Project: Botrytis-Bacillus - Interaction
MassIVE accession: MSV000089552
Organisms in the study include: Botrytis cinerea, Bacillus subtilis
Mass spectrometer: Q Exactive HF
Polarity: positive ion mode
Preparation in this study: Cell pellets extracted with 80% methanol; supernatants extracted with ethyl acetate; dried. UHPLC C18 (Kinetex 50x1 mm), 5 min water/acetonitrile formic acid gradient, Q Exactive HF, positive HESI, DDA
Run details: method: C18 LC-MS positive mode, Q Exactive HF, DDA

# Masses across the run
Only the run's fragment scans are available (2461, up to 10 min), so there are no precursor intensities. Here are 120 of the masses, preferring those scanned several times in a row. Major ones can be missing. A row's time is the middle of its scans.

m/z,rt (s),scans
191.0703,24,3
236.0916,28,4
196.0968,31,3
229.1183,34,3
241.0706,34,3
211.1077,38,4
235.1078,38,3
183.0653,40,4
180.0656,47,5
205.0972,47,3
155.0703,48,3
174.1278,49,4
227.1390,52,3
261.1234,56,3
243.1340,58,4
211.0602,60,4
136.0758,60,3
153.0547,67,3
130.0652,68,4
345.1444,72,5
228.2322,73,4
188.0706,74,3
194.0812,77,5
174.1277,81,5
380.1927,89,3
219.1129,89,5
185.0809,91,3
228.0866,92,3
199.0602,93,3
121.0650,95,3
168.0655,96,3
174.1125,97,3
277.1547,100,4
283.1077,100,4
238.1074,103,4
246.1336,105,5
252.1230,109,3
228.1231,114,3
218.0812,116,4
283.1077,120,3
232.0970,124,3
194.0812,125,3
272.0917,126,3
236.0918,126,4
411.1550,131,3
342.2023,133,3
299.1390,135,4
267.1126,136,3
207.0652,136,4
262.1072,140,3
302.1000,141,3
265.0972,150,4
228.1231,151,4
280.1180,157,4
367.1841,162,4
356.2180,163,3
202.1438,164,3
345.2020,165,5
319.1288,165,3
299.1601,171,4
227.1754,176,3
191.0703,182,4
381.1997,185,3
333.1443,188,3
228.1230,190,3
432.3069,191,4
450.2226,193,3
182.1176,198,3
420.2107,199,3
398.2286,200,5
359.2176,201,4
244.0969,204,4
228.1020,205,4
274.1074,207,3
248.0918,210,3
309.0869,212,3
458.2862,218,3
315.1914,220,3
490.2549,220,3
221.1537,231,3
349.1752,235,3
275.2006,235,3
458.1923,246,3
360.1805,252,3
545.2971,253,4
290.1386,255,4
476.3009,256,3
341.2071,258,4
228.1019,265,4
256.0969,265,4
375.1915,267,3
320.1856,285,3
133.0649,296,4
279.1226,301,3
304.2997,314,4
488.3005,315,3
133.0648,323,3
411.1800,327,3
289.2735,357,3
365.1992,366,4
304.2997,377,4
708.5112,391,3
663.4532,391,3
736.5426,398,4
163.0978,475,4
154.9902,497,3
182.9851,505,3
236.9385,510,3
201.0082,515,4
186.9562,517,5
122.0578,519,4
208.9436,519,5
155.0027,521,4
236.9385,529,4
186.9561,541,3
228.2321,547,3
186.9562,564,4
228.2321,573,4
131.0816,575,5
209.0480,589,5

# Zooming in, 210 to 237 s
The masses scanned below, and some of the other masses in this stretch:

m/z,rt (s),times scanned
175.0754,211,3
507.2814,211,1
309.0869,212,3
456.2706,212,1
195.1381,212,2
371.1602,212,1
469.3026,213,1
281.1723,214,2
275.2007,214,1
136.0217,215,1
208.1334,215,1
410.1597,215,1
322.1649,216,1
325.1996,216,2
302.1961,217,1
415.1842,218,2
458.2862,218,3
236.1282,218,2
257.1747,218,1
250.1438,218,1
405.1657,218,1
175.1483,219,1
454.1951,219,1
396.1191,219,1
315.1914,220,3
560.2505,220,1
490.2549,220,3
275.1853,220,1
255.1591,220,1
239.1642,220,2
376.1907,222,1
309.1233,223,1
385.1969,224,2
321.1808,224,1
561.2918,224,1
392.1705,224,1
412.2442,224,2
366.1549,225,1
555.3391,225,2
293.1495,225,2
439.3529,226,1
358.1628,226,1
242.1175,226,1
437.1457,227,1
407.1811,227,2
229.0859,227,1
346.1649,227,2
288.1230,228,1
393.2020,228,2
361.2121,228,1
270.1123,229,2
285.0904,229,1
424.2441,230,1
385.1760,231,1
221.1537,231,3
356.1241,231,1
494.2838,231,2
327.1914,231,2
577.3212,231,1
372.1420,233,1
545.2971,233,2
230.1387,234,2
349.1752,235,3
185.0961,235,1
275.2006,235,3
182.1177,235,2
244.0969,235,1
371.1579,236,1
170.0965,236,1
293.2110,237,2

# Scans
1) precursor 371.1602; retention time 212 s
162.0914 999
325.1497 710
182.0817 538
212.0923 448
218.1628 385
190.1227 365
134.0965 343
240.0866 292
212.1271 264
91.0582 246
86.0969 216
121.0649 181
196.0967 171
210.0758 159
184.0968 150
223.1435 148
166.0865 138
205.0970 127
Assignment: Ion C20H23N2O5+, likely [M+H]+ of C20H22N2O5; structure open. (p = 0.94). Class: Carboxylic acids and derivatives.
Peak assignments: 86.0969 C5H12N+; 121.0649 C8H9O+; 134.0965 C9H12N+; 162.0914 C10H12NO+; 166.0865 C9H12NO2+; 182.0817 C9H12NO3+; 184.0968 C9H14NO3+; 190.1227 C12H16NO+; 196.0967 C10H14NO3+; 205.0970 C11H13N2O2+; 210.0758 C10H12NO4+; 212.0923 C10H14NO4+; 240.0866 C11H14NO5+

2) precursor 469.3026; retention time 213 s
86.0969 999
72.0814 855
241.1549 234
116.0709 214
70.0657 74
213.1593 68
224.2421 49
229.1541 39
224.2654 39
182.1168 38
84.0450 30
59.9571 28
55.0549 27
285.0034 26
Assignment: Composition C23H41N4O6+; not identified further. (p = 0.97). Class: Carboxylic acids and derivatives.
Peak assignments: 70.0657 C4H8N+; 72.0814 C4H10N+; 86.0969 C5H12N+; 116.0709 C5H10NO2+; 213.1593 C11H21N2O2+; 241.1549 C12H21N2O3+

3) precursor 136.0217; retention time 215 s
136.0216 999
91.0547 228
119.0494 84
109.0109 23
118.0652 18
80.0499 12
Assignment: Ion formula probably C7H6NS+.

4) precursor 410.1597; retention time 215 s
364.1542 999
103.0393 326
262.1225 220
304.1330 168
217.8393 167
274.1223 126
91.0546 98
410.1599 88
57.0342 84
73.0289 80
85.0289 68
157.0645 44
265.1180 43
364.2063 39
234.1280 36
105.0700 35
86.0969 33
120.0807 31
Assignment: Ion formula probably C23H24NO6+. (p = 0.83).
Peak assignments: 57.0342 C3H5O+; 73.0289 C3H5O2+; 85.0289 C4H5O2+; 91.0546 C7H7+; 103.0393 C4H7O3+; 157.0645 C11H9O+; 262.1225 C18H16NO+; 274.1223 C19H16NO+; 304.1330 C20H18NO2+; 364.1542 C22H22NO4+ loss of CH2O2; 410.1599 C23H24NO6+ (precursor)

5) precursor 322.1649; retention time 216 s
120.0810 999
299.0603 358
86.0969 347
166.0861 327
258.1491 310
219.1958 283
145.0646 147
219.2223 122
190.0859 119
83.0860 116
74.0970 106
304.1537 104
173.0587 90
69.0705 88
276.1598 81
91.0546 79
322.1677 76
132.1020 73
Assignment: Ion C17H24NO5+, likely [M+H]+ of C17H23NO5; structure open. (p = 0.95). Class: Carboxylic acids and derivatives.
Ranked candidates for C17H23NO5 [M+H]+: O=C(O)CCCCCCC(=O)NC(Cc1ccccc1)C(=O)O (in silico) 15%; something else 85%
Peak assignments: 69.0705 C5H9+; 74.0970 C4H12N+; 83.0860 C6H11+; 86.0969 C5H12N+; 91.0546 C7H7+; 120.0810 C8H10N+; 132.1020 C6H14NO2+; 145.0646 C10H9O+; 166.0861 C9H12NO2+; 190.0859 C11H12NO2+; 258.1491 C16H20NO2+ loss of CH2O2 + H2O; 276.1598 C16H22NO3+ loss of CH2O2; 322.1677 C17H24NO5+ (precursor)

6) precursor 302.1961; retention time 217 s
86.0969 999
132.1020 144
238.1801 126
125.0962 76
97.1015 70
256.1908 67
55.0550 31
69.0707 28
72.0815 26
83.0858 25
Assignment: Ion C15H28NO5+, likely [M+H]+ of C15H27NO5; structure open. (p = 0.98). Class: Carboxylic acids and derivatives.
Ranked candidates for C15H27NO5 [M+H]+: 9-[[(1S)-1-carboxy-3-methylbutyl]amino]-9-oxononanoic acid, CC(C)CC(NC(=O)CCCCCCCC(=O)O)C(=O)O (in silico) 15%; CCC(C)C(NC(=O)CCCCCCCC(=O)O)C(=O)O (in silico) 6%; something else 79%
Peak assignments: 86.0969 C5H12N+; 97.1015 C7H13+; 125.0962 C8H13O+; 132.1020 C6H14NO2+; 238.1801 C14H24NO2+ loss of CH2O2 + H2O; 256.1908 C14H26NO3+ loss of CH2O2

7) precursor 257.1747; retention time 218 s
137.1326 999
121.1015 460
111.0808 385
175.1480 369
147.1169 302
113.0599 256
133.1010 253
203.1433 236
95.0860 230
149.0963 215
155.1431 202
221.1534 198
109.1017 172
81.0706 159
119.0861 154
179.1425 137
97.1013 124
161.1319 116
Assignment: Composition C14H25O4+; not identified further. (p = 0.99).
Peak assignments: 81.0706 C6H9+; 95.0860 C7H11+; 97.1013 C7H13+; 109.1017 C8H13+; 111.0808 C7H11O+; 113.0599 C6H9O2+; 119.0861 C9H11+; 121.1015 C9H13+; 133.1010 C10H13+; 137.1326 C10H17+; 147.1169 C11H15+; 155.1431 C10H19O+; 161.1319 C12H17+; 175.1480 C13H19+; 179.1425 C12H19O+ loss of C2H6O3; 203.1433 C14H19O+ loss of 3 H2O; 221.1534 C14H21O2+ loss of 2 H2O

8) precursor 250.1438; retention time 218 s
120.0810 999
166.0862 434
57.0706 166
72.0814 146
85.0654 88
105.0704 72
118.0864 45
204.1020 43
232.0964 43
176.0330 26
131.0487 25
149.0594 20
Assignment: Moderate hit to 2-pentanamido-3-phenylpropanoic acid, CCCCC(=O)NC(Cc1ccccc1)C(=O)O; C14H19NO3 as [M+H]+. The formula is firmer than the structure.
Peak assignments: 57.0706 C4H9+; 85.0654 C5H9O+; 120.0810 C8H10N+; 131.0487 C9H7O+; 149.0594 C9H9O2+; 166.0862 C9H12NO2+ loss of C5H8O

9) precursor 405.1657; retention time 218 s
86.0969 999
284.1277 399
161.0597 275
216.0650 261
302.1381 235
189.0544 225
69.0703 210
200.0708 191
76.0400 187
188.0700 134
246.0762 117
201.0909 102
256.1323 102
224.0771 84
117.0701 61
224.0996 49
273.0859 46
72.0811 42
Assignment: Ion formula probably C20H25N2O7+. (p = 0.65).
Peak assignments: 69.0703 C5H9+; 72.0811 C4H10N+; 76.0400 C2H6NO2+; 86.0969 C5H12N+; 117.0701 C9H9+; 161.0597 C10H9O2+; 189.0544 C11H9O3+; 200.0708 C12H10NO2+; 201.0909 C13H13O2+; 224.0771 C7H14NO7+; 246.0762 C13H12NO4+

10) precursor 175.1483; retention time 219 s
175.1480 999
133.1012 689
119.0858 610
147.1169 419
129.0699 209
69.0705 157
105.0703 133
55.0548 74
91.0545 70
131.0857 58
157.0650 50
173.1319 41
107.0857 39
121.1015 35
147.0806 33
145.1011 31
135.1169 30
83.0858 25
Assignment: Composition C13H19+; not identified further. (p = 1.00).
Ranked candidates for C13H20O [M+H-H2O]+: 2,5,5-trimethyl-1,3,6,7-tetrahydronaphthalen-2-ol, CC1(O)CC=C2C(=CCCC2(C)C)C1 12%; CC1=CC2=CC(O)CC(C)(C)C2CC1 (in silico) 3%; something else 85%
Peak assignments: 55.0548 C4H7+; 69.0705 C5H9+; 91.0545 C7H7+ loss of C6H12; 105.0703 C8H9+ loss of C5H10; 107.0857 C8H11+ loss of C5H8; 119.0858 C9H11+ loss of C4H8; 121.1015 C9H13+ loss of C4H6; 131.0857 C10H11+ loss of C3H8; 133.1012 C10H13+ loss of C3H6; 135.1169 C10H15+ loss of C3H4; 145.1011 C11H13+ loss of C2H6; 147.1169 C11H15+ loss of C2H4; 175.1480 C13H19+ (precursor)

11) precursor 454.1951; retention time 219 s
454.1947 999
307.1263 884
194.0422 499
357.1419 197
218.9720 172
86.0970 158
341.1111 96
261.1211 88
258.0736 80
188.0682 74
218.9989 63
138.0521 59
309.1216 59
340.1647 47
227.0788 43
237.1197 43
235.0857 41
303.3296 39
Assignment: Ion C22H29N3NaO6+, likely [M+Na]+ of C22H29N3O6; structure open. (p = 0.93). Class: Carboxylic acids and derivatives.
Peak assignments: 86.0970 C5H12N+; 188.0682 C9H11NNaO2+; 227.0788 C11H12N2NaO2+; 261.1211 C12H18N2NaO3+; 307.1263 C13H20N2NaO5+; 309.1216 C16H18N2NaO3+; 340.1647 C17H23N3NaO3+; 341.1111 C16H18N2NaO5+; 357.1419 C17H22N2NaO5+ loss of C5H7NO; 454.1947 C22H29N3NaO6+ (precursor)

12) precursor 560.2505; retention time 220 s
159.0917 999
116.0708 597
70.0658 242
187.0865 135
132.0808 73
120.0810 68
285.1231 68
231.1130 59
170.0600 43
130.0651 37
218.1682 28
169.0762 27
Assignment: Composition C30H34N5O6+; not identified further. (p = 1.00). Class: Carboxylic acids and derivatives.
Peak assignments: 70.0658 C4H8N+; 116.0708 C5H10NO2+; 120.0810 C8H10N+; 132.0808 C9H10N+; 159.0917 C10H11N2+; 170.0600 C11H8NO+; 187.0865 C11H11N2O+; 231.1130 C13H15N2O2+; 285.1231 C16H17N2O3+

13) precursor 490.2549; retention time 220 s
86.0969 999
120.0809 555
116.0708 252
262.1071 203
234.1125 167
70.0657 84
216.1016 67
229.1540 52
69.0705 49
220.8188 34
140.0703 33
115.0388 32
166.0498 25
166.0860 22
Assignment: Composition C25H36N3O7+; not identified further. (p = 0.99).
Peak assignments: 69.0705 C5H9+; 70.0657 C4H8N+; 86.0969 C5H12N+; 116.0708 C5H10NO2+; 120.0809 C8H10N+; 216.1016 C13H14NO2+; 234.1125 C13H16NO3+; 262.1071 C14H16NO4+

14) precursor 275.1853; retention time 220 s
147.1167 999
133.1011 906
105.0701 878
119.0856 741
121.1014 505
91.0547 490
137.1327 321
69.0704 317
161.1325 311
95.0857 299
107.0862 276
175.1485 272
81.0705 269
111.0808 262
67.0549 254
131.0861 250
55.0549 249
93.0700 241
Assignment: Ion C14H27O5+, likely [M+H]+ of C14H26O5; structure open. (p = 0.73).
Peak assignments: 55.0549 C4H7+; 67.0549 C5H7+; 69.0704 C5H9+; 81.0705 C6H9+; 91.0547 C7H7+; 93.0700 C7H9+; 95.0857 C7H11+; 105.0701 C8H9+; 107.0862 C8H11+; 111.0808 C7H11O+; 119.0856 C9H11+; 121.1014 C9H13+; 131.0861 C10H11+; 133.1011 C10H13+; 137.1327 C10H17+; 147.1167 C11H15+; 161.1325 C12H17+; 175.1485 C13H19+

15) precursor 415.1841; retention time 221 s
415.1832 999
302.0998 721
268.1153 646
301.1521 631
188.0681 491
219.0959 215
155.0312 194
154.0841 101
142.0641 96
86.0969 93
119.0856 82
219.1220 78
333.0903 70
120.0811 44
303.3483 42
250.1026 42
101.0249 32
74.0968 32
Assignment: Ion C20H28N2NaO6+, likely [M+Na]+ of C20H28N2O6; structure open. (p = 0.96). Class: Carboxylic acids and derivatives.
Ranked candidates for C20H28N2O6 [M+Na]+: CC(C)CC(NC(=O)C(Cc1ccccc1)NC(=O)CCCC(=O)O)C(=O)O (in silico) 9%; CC(C)CC(NC(=O)CCCC(=O)O)C(=O)NC(Cc1ccccc1)C(=O)O (in silico) 5%; something else 86%
Peak assignments: 74.0968 C4H12N+; 86.0969 C5H12N+; 119.0856 C9H11+; 120.0811 C8H10N+; 154.0841 C6H13NNaO2+; 155.0312 C5H8NaO4+; 188.0681 C9H11NNaO2+; 219.0959 C6H16N2NaO5+; 268.1153 C11H19NNaO5+; 301.1521 C15H22N2NaO3+; 302.0998 C14H17NNaO5+; 415.1832 C20H28N2NaO6+ (precursor)

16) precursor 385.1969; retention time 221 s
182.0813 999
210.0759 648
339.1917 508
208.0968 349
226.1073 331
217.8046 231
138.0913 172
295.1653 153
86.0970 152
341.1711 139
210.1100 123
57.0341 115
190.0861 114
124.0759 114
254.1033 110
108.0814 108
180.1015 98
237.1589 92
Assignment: Ion C18H29N2O7+, likely [M+H]+ of C18H28N2O7; structure open. (p = 0.95). Class: Carboxylic acids and derivatives.
Peak assignments: 57.0341 C3H5O+; 86.0970 C5H12N+; 108.0814 C7H10N+; 124.0759 C7H10NO+; 138.0913 C8H12NO+; 180.1015 C10H14NO2+; 182.0813 C9H12NO3+; 190.0861 C11H12NO2+; 208.0968 C11H14NO3+; 210.0759 C10H12NO4+; 226.1073 C11H16NO4+; 254.1033 C12H16NO5+; 295.1653 C15H23N2O4+ loss of C3H6O3; 339.1917 C17H27N2O5+ loss of CH2O2; 341.1711 C16H25N2O6+ loss of C2H4O

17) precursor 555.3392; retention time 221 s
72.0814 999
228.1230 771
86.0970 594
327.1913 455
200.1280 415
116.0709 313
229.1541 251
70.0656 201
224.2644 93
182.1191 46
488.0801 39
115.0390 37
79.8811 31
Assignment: Ion C27H47N4O8+, likely [M+H]+ of C27H46N4O8; structure open. (p = 0.98). Class: Carboxylic acids and derivatives.
Peak assignments: 70.0656 C4H8N+; 72.0814 C4H10N+; 86.0970 C5H12N+; 116.0709 C5H10NO2+; 200.1280 C10H18NO3+; 228.1230 C11H18NO4+; 327.1913 C16H27N2O5+

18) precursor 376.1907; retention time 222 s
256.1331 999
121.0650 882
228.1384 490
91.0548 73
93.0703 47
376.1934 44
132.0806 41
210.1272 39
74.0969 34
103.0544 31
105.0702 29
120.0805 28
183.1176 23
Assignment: Ion formula probably C24H26NO3+. (p = 0.77).
Peak assignments: 91.0548 C7H7+; 93.0703 C7H9+; 121.0650 C8H9O+; 132.0806 C9H10N+; 228.1384 C15H18NO+; 256.1331 C16H18NO2+; 376.1934 C24H26NO3+ (precursor)

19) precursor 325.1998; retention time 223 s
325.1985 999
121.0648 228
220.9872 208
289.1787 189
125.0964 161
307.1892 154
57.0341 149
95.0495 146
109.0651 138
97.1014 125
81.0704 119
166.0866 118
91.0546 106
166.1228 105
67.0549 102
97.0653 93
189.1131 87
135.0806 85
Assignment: Neutral losses: H2O to 307.1892, 2 H2O to 289.1787. Small ions: 166.1228 C10H16NO+, 135.0806 C9H11O+, 125.0964 C8H13O+, 121.0648 C8H9O+, 109.0651 C7H9O+, 97.1014 C7H13+, 97.0653 C6H9O+, 95.0495 C6H7O+, 91.0546 C7H7+, 81.0704 C6H9+. Formula: undetermined. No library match.

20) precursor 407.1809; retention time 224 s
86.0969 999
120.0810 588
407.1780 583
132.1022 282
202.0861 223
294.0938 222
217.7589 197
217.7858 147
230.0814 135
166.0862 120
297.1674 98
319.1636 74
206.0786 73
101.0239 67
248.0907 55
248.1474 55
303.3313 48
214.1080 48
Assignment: Small ions: 132.1022 C6H14NO2+, 120.0810 C8H10N+, 101.0239 C4H5O3+, 86.0969 C5H12N+. Ranked ion formulas (unconfirmed): C20H27N2O7+ 0.29. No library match.

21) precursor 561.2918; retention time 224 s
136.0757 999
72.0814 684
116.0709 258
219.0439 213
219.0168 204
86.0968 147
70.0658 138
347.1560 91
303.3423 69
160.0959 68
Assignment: Small ions: 136.0757 C8H10NO+, 116.0709 C5H10NO2+, 86.0968 C5H12N+, 72.0814 C4H10N+. Ranked ion formulas (unconfirmed): C28H41N4O8+ 0.11. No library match.

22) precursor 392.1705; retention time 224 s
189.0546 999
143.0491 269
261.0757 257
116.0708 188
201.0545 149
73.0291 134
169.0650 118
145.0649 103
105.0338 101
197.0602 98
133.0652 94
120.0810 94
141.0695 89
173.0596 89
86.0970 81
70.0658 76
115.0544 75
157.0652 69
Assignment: Composition C20H26NO7+; not identified further. (p = 0.98).
Peak assignments: 70.0658 C4H8N+; 73.0291 C3H5O2+; 86.0970 C5H12N+; 105.0338 C7H5O+; 115.0544 C9H7+; 116.0708 C5H10NO2+; 120.0810 C8H10N+; 133.0652 C9H9O+; 141.0695 C11H9+; 143.0491 C10H7O+; 145.0649 C10H9O+; 157.0652 C11H9O+; 169.0650 C12H9O+; 173.0596 C11H9O2+; 189.0546 C11H9O3+; 197.0602 C13H9O2+; 201.0545 C12H9O3+; 261.0757 C14H13O5+

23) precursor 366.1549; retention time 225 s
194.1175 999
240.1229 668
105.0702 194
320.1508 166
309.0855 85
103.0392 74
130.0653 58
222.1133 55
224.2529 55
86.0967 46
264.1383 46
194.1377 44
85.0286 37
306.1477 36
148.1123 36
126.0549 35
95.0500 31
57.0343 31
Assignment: Ion C18H24NO7+, likely [M+H]+ of C18H23NO7; structure open. (p = 0.81). Class: Carboxylic acids and derivatives.
Peak assignments: 86.0967 C5H12N+; 103.0392 C4H7O3+; 105.0702 C8H9+; 130.0653 C9H8N+; 194.1175 C11H16NO2+; 222.1133 C12H16NO3+; 240.1229 C12H18NO4+; 320.1508 C17H22NO5+ loss of CH2O2

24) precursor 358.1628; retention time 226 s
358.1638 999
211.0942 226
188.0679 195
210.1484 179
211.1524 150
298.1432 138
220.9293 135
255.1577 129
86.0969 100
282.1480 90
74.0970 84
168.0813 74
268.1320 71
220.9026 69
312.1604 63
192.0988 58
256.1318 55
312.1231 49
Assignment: Ion C18H25NNaO5+, likely [M+Na]+ of C18H25NO5; structure open. (p = 0.93). Class: Carboxylic acids and derivatives. Another ion of the same compound would help confirm this.
Peak assignments: 74.0970 C4H12N+; 86.0969 C5H12N+; 168.0813 C12H10N+; 188.0679 C9H11NNaO2+; 210.1484 C12H20NO2+; 211.0942 C9H16NaO4+; 256.1318 C14H19NNaO2+; 268.1320 C15H19NNaO2+ loss of C3H6O3; 282.1480 C16H21NNaO2+ loss of C2H4O3; 358.1638 C18H25NNaO5+ (precursor)

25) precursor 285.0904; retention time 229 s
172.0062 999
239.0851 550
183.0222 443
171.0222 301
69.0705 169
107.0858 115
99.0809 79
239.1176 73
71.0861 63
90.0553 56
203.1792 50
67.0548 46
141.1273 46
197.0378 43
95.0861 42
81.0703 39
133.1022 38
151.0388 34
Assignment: Ion C12H17N2O4S+, likely [M+H]+ of C12H16N2O4S; structure open. (p = 0.91). Class: Carboxylic acids and derivatives.
Peak assignments: 67.0548 C5H7+; 69.0705 C5H9+; 71.0861 C5H11+; 90.0553 C3H8NO2+; 95.0861 C7H11+; 99.0809 C6H11O+; 107.0858 C8H11+; 141.1273 C9H17O+; 171.0222 C6H7N2O2S+; 172.0062 C6H6NO3S+; 183.0222 C7H7N2O2S+; 197.0378 C8H9N2O2S+ loss of C4H8O2; 239.0851 C11H15N2O2S+ loss of CH2O2

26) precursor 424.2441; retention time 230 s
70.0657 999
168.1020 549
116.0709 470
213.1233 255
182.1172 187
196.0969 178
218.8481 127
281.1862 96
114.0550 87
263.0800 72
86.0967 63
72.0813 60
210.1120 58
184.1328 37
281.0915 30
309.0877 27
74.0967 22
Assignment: Ion C21H34N3O6+, likely [M+H]+ of C21H33N3O6; structure open. (p = 0.93).
Peak assignments: 70.0657 C4H8N+; 72.0813 C4H10N+; 86.0967 C5H12N+; 114.0550 C5H8NO2+; 116.0709 C5H10NO2+; 168.1020 C9H14NO2+; 182.1172 C10H16NO2+; 196.0969 C10H14NO3+; 210.1120 C11H16NO3+; 213.1233 C10H17N2O3+; 281.1862 C15H25N2O3+

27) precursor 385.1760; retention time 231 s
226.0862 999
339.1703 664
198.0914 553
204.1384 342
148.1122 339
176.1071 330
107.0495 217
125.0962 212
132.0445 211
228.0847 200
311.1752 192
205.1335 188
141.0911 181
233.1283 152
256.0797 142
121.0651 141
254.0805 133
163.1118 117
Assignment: Ion C21H25N2O5+, likely [M+H]+ of C21H24N2O5; structure open. (p = 0.95).
Peak assignments: 107.0495 C7H7O+; 121.0651 C8H9O+; 125.0962 C8H13O+; 132.0445 C8H6NO+; 141.0911 C8H13O2+; 148.1122 C10H14N+; 163.1118 C11H15O+; 176.1071 C11H14NO+; 198.0914 C13H12NO+; 204.1384 C13H18NO+; 205.1335 C12H17N2O+; 226.0862 C14H12NO2+; 233.1283 C13H17N2O2+; 311.1752 C19H23N2O2+ loss of C2H2O3; 339.1703 C20H23N2O3+ loss of CH2O2

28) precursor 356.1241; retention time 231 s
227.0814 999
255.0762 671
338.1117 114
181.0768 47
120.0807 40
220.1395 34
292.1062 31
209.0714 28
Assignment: Ion C18H18N3O5+, likely [M+H]+ of C18H17N3O5; structure open. (p = 1.00).
Ranked candidates for C18H17N3O5 [M+H]+: CC(=O)c1nc(C(=O)NC(C(=O)O)C(C)O)cc2c1[nH]c1ccccc12 (in silico) 21%; something else 79%
Peak assignments: 120.0807 C8H10N+; 181.0768 C12H9N2+; 227.0814 C13H11N2O2+; 255.0762 C14H11N2O3+

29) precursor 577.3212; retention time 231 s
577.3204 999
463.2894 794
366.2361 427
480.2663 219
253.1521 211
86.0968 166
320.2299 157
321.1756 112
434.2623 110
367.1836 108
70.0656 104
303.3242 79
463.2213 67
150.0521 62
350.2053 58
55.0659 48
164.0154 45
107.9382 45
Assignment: Ion C27H46N4NaO8+, likely [M+Na]+ of C27H46N4O8; structure open. (p = 0.91). Class: Carboxylic acids and derivatives. Another ion of the same compound would help confirm this.
Peak assignments: 70.0656 C4H8N+; 86.0968 C5H12N+; 321.1756 C10H26N4NaO6+; 350.2053 C16H29N3NaO4+; 366.2361 C17H33N3NaO4+; 367.1836 C13H27N4O8+; 434.2623 C21H37N3NaO5+; 463.2894 C22H40N4NaO5+; 577.3204 C27H46N4NaO8+ (precursor)

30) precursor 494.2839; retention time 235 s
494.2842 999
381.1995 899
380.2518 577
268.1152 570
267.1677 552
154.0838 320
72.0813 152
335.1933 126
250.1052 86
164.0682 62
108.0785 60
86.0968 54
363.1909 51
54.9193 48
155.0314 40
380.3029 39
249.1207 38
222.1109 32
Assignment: Ion C23H41N3NaO7+, likely [M+Na]+ of C23H41N3O7; structure open. (p = 0.99). Class: Carboxylic acids and derivatives.
Peak assignments: 72.0813 C4H10N+; 86.0968 C5H12N+; 108.0785 C5H11NNa+; 154.0838 C6H13NNaO2+; 155.0314 C5H8NaO4+; 164.0682 C7H11NNaO2+; 249.1207 C11H18N2NaO3+; 250.1052 C11H17NNaO4+; 267.1677 C12H24N2NaO3+; 363.1909 C17H28N2NaO5+; 380.2518 C18H35N3NaO4+; 381.1995 C17H30N2NaO6+; 494.2842 C23H41N3NaO7+ (precursor)

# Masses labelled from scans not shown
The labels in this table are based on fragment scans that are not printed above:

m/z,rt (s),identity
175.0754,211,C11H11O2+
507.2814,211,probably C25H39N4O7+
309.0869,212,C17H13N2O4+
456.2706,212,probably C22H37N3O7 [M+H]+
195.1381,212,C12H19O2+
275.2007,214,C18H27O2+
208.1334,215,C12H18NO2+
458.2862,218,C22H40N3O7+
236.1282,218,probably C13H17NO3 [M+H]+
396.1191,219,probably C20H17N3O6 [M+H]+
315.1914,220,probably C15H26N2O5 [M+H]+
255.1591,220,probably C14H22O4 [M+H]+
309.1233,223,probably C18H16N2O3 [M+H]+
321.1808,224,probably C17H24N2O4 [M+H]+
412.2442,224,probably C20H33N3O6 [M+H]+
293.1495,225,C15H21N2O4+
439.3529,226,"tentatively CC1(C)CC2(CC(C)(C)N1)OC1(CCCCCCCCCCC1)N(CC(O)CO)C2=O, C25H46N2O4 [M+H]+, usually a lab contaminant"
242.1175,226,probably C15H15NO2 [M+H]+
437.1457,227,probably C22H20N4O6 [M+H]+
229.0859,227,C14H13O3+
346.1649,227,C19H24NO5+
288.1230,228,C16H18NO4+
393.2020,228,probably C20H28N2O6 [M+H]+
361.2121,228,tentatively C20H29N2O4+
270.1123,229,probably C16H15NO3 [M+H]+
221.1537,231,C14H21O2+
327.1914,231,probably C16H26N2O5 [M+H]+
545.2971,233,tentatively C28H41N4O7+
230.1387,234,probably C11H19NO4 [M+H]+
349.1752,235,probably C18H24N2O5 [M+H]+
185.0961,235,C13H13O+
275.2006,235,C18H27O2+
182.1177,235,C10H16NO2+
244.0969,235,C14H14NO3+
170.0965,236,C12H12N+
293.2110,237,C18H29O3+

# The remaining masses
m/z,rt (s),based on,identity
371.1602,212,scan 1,probably C20H22N2O5 [M+H]+
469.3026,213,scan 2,C23H41N4O6+
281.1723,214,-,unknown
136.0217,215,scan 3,tentatively C7H6NS+
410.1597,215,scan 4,tentatively C23H24NO6+
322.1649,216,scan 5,probably C17H23NO5 [M+H]+
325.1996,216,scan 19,unknown
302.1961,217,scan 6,probably C15H27NO5 [M+H]+
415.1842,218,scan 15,probably C20H28N2O6 [M+Na]+
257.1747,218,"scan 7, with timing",probably [M+H-H2O]+ of the molecule that gives 275.1853 (C14H26O5)
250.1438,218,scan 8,"tentatively 2-pentanamido-3-phenylpropanoic acid or an isomer, C14H19NO3 [M+H]+"
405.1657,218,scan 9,tentatively C20H25N2O7+
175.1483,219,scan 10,C13H19+
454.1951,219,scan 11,probably C22H29N3O6 [M+Na]+
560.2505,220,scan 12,C30H34N5O6+
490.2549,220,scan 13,C25H36N3O7+
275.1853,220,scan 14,probably C14H26O5 [M+H]+
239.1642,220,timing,probably [M+H-2H2O]+ of the molecule that gives 275.1853 (C14H26O5)
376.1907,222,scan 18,tentatively C24H26NO3+
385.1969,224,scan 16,probably C18H28N2O7 [M+H]+
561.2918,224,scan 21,unknown
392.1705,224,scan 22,C20H26NO7+
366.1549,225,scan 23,probably C18H23NO7 [M+H]+
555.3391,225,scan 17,probably C27H46N4O8 [M+H]+
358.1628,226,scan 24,probably C18H25NO5 [M+Na]+
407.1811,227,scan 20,unknown
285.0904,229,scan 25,probably C12H16N2O4S [M+H]+
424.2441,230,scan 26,probably C21H33N3O6 [M+H]+
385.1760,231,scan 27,probably C21H24N2O5 [M+H]+
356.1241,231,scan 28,probably C18H17N3O5 [M+H]+
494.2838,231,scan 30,probably C23H41N3O7 [M+Na]+
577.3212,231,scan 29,probably C27H46N4O8 [M+Na]+
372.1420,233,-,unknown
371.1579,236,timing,probably [M+Na]+ of the molecule that gives 349.1752 (C18H24N2O5)

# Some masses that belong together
- At 220 s, 3 masses probably come from one molecule, C14H26O5: 275.1853 [M+H]+, 257.1747 [M+H-H2O]+ and 239.1642 [M+H-2H2O]+.
- At 235 s, 2 masses probably come from one molecule, C18H24N2O5: 349.1752 [M+H]+ and 371.1579 [M+Na]+.